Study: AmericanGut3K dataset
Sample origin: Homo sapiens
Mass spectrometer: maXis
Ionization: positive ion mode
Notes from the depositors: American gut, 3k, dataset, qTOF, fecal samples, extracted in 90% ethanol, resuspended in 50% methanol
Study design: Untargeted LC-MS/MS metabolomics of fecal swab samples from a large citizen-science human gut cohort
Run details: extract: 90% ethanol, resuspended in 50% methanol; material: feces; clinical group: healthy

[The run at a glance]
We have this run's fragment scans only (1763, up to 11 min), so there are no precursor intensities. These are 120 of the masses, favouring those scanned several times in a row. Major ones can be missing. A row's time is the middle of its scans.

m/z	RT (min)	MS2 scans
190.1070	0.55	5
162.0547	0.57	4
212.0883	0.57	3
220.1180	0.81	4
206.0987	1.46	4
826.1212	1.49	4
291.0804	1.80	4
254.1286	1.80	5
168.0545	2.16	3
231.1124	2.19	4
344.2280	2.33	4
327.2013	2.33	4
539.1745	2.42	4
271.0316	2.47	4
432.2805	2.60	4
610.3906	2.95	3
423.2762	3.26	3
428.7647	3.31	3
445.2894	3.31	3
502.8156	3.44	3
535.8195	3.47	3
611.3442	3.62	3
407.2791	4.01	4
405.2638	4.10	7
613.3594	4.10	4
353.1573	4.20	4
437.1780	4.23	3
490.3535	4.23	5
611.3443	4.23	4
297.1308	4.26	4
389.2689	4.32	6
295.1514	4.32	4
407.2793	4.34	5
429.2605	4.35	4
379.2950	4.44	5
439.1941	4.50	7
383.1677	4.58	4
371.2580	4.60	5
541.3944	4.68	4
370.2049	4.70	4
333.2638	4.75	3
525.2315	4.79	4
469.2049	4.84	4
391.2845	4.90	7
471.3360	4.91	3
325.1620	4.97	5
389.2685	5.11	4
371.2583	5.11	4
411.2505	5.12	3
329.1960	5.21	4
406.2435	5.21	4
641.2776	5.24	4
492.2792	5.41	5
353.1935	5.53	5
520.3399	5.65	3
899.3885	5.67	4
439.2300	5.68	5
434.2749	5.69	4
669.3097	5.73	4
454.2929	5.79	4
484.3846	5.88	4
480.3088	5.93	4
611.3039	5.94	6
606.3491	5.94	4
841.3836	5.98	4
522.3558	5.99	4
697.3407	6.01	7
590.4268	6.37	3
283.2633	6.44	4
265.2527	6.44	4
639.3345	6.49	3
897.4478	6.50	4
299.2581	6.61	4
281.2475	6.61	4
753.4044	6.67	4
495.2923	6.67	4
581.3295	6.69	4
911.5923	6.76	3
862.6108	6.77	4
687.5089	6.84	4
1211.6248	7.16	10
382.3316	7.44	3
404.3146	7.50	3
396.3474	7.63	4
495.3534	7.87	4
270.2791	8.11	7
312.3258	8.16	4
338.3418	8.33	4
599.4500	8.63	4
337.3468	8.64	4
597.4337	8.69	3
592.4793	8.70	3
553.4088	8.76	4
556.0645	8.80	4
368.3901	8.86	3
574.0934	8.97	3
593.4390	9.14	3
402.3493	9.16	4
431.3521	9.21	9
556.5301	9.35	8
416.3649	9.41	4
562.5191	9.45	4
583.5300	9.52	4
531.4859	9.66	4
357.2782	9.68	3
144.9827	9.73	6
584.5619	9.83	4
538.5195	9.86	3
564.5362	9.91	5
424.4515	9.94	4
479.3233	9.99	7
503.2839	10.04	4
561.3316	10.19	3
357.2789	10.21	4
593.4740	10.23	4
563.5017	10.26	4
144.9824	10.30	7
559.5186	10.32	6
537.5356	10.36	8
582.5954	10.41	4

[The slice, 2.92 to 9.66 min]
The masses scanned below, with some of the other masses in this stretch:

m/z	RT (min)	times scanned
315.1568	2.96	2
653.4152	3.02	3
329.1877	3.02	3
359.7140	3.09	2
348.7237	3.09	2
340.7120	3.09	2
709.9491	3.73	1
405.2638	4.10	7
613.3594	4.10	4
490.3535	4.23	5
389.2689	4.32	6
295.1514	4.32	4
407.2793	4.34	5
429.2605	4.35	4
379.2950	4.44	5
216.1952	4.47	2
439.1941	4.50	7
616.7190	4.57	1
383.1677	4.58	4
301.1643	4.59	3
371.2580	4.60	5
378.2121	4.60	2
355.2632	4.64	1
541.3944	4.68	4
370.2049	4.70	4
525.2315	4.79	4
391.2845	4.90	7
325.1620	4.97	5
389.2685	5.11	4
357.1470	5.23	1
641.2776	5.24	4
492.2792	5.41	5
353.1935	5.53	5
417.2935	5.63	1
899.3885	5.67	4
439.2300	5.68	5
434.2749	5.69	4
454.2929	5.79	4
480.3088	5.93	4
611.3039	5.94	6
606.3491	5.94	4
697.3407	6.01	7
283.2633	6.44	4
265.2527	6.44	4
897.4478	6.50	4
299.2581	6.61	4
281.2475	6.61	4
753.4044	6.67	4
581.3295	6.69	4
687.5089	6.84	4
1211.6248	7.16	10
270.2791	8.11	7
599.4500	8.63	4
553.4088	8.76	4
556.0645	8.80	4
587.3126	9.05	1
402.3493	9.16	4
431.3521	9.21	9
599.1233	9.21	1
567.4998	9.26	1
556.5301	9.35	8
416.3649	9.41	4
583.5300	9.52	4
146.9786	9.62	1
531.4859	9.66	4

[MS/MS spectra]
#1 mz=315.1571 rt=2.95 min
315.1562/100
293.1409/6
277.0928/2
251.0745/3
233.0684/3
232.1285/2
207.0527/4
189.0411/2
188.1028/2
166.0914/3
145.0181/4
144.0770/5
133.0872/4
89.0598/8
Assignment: Small ions: 89.0598 C4H9O2+. Commonly read as 89.0598 (polyethylene glycol unit), though other structures fit.

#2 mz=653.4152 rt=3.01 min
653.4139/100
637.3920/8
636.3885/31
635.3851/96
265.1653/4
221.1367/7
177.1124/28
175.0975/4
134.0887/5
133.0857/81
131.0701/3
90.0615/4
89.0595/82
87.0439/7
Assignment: Small ions: 133.0857 C6H13O3+, 89.0595 C4H9O2+, 87.0439 C4H7O2+. Commonly read as 133.0857 (polyethylene glycol unit), 89.0595 (polyethylene glycol unit), though other structures fit.

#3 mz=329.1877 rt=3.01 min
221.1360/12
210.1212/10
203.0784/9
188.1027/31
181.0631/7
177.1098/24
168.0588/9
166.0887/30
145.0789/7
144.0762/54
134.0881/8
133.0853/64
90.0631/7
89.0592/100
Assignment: Small ions: 133.0853 C6H13O3+, 89.0592 C4H9O2+. Commonly read as 133.0853 (polyethylene glycol unit), 89.0592 (polyethylene glycol unit), though other structures fit.

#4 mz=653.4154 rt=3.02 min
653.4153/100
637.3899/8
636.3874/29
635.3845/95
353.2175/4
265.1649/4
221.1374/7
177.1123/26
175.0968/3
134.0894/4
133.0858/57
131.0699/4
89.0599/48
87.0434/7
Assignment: Small ions: 133.0858 C6H13O3+, 89.0599 C4H9O2+. Commonly read as 133.0858 (polyethylene glycol unit), 89.0599 (polyethylene glycol unit), though other structures fit.

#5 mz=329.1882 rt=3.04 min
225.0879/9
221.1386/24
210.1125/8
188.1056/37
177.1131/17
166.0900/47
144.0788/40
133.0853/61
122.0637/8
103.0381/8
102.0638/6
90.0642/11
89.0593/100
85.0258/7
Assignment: Small ions: 133.0853 C6H13O3+, 89.0593 C4H9O2+. Commonly read as 133.0853 (polyethylene glycol unit), 89.0593 (polyethylene glycol unit), though other structures fit.

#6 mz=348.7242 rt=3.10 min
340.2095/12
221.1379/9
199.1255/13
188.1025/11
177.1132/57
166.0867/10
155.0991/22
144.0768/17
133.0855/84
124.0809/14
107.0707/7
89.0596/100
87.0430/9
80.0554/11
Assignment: Small ions: 144.0768 C5H10N3O2+, 133.0855 C6H13O3+, 89.0596 C4H9O2+. Commonly read as 133.0855 (polyethylene glycol unit), 89.0596 (polyethylene glycol unit), though other structures fit.

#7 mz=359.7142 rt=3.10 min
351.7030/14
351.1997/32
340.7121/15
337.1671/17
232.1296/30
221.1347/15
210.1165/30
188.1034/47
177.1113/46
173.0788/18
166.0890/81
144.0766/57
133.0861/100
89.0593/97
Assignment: Small ions: 144.0766 C5H10N3O2+, 133.0861 C6H13O3+, 89.0593 C4H9O2+. Commonly read as 133.0861 (polyethylene glycol unit), 89.0593 (polyethylene glycol unit), though other structures fit.

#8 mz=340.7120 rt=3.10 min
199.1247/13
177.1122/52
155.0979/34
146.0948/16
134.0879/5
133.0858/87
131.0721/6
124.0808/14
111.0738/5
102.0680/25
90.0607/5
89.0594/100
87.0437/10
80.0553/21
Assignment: Small ions: 133.0858 C6H13O3+, 89.0594 C4H9O2+, 87.0437 C4H7O2+. Commonly read as 133.0858 (polyethylene glycol unit), 89.0594 (polyethylene glycol unit), though other structures fit.

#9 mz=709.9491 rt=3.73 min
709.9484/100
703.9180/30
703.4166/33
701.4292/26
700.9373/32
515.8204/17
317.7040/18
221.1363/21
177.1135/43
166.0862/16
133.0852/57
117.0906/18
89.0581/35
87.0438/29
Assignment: Small ions: 166.0862 C9H12NO2+, 117.0906 C6H13O2+, 87.0438 C4H7O2+.

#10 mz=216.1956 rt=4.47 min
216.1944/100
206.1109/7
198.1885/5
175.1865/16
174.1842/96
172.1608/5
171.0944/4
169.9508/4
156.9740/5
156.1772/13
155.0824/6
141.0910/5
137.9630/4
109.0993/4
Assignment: Ion C12H26NO2+, likely [M+H]+ of C12H25NO2; structure open. A better scan would help confirm this. Estimated probability 0.91.
Annotated peaks:
  174.1842 = C10H24NO+ (loss of C2H2O)
  216.1944 = C12H26NO2+ (precursor)
Structure candidates for C12H25NO2 [M+H]+, most likely first:
  CC(=O)NCCCCCCCCCCO (in silico) (0.09)
  CCCCCCCCN(CCO)C(C)=O (in silico) (0.05)
  none of these (0.86)

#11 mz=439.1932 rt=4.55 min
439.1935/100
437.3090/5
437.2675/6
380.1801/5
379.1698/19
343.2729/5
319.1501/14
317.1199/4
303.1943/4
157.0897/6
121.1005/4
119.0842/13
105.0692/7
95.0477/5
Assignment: Best ion formula, uncertain: C20H32NaO9+. A better scan would help confirm this.

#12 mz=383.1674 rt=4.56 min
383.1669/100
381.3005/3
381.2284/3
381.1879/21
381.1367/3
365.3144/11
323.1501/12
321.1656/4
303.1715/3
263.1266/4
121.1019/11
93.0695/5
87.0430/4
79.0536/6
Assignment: Best ion formula, uncertain: C17H28NaO8+. A better scan would help confirm this.

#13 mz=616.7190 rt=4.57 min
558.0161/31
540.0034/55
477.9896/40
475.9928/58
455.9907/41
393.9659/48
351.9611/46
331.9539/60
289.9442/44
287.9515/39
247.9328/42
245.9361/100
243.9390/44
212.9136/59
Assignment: Reads as inorganic or metal-containing ion. A better scan would help confirm this. Estimated probability 0.73.

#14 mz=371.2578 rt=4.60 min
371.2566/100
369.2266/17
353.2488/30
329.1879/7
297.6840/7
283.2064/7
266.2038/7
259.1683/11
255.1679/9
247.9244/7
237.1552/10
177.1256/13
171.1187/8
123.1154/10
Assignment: Best ion formula, uncertain: C24H35O3+.

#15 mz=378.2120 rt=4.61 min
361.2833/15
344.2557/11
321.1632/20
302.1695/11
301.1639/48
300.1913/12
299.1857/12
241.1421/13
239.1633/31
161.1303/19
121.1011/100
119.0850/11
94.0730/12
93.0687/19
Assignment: Best ion formula, uncertain: C17H32NO8+. A better scan would help confirm this. Estimated probability 0.82.
Annotated peaks:
  93.0687 = C7H9+
  119.0850 = C9H11+
  121.1011 = C9H13+
  239.1633 = C14H23O3+
  299.1857 = C16H27O5+ (loss of CH5NO3)
  301.1639 = C15H25O6+ (loss of C2H7NO2)

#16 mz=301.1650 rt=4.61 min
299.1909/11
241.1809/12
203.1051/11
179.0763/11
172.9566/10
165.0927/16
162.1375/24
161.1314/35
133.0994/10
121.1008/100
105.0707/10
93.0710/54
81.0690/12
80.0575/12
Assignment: Best ion formula, uncertain: C15H25O6+. A better scan would help confirm this.

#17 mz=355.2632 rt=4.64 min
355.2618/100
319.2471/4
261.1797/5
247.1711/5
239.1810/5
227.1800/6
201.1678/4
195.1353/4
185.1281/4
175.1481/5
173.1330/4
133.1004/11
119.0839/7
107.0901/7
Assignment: Best ion formula, uncertain: C24H35O2+.

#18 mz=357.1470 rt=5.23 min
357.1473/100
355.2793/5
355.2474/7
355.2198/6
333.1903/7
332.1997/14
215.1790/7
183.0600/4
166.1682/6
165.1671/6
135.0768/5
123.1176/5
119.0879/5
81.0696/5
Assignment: Small ions: 81.0696 C6H9+.

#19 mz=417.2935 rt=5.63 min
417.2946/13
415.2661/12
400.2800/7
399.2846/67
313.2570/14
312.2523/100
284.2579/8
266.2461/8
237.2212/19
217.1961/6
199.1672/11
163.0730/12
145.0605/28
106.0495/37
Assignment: Small ions: 145.0605 C5H9N2O3+, 106.0495 C3H8NO3+.

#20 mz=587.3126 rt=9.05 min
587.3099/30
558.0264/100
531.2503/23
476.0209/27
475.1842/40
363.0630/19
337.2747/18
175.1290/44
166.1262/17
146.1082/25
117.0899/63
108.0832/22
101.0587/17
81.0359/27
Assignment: Mass differences fit C4H8 to 531.2503.

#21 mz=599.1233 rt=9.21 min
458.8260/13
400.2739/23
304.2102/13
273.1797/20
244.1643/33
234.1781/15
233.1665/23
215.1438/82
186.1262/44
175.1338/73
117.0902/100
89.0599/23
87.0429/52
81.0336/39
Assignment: Small ions: 89.0599 C4H9O2+, 81.0336 C5H5O+. Commonly read as 89.0599 (polyethylene glycol unit), though other structures fit.

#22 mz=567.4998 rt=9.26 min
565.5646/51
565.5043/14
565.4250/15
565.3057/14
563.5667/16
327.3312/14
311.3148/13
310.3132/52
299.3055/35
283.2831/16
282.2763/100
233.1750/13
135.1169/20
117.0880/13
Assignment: Best ion formula, uncertain: C35H67O5+. The call may need more than this one scan. Some main peaks are unassigned, so the spectrum may be mixed.

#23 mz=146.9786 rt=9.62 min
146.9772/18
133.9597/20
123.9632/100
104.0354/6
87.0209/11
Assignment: Best ion formula, uncertain: C2H7ClO3P+. What was isolated is the M+2 isotope of that ion.

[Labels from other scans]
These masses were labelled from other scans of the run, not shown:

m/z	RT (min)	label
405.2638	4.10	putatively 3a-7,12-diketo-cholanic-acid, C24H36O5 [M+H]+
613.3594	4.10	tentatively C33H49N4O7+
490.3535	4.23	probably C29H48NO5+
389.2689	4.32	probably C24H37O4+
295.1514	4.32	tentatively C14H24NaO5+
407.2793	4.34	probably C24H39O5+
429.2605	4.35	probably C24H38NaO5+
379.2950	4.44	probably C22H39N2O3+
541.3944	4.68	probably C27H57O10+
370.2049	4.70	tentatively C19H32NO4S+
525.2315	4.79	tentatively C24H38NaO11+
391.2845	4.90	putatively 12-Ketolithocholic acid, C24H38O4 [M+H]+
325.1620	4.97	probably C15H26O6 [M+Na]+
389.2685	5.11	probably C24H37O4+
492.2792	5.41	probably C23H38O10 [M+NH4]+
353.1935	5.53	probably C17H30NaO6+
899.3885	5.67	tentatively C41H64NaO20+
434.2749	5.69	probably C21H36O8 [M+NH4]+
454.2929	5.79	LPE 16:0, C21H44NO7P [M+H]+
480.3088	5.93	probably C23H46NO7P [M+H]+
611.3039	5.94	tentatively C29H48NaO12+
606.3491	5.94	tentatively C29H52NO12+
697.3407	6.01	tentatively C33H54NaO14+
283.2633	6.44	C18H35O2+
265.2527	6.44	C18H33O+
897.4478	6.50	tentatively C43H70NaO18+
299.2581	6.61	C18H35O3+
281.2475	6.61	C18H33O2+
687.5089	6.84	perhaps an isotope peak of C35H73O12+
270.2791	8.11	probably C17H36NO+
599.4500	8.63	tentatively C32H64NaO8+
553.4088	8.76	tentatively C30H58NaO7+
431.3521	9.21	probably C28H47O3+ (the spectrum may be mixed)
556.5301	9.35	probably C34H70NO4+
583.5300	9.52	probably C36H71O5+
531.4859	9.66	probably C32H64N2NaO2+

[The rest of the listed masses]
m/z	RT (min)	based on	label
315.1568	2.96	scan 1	unknown
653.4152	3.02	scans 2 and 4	unknown
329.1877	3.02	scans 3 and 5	unknown
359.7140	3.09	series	likely an ethoxylated polymer, in a series with steps of C2H4O
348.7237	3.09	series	likely an ethoxylated polymer, in a series with steps of C2H4O
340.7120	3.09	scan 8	unknown
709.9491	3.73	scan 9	unknown
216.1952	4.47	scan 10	probably C12H25NO2 [M+H]+
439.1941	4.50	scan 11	tentatively C20H32NaO9+
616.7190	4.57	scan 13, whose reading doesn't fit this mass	unknown
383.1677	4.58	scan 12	tentatively C17H28NaO8+
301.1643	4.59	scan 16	tentatively C15H25O6+
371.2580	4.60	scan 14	tentatively C24H35O3+
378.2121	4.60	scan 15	tentatively C17H32NO8+
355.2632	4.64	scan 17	tentatively C24H35O2+
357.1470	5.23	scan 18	unknown
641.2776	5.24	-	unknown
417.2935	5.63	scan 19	unknown
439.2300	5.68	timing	probably [M+Na]+ of the molecule that gives 434.2749 (C21H36O8)
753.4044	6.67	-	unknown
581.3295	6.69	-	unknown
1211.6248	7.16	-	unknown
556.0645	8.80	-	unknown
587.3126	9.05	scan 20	unknown
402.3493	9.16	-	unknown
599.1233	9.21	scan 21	unknown
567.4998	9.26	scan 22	tentatively C35H67O5+ (the spectrum may be mixed)
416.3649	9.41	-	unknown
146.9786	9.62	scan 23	perhaps an isotope peak of C2H7ClO3P+

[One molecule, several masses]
- At 5.69 min, 2 masses probably come from one molecule, C21H36O8: 434.2749 [M+NH4]+ and 439.2300 [M+Na]+.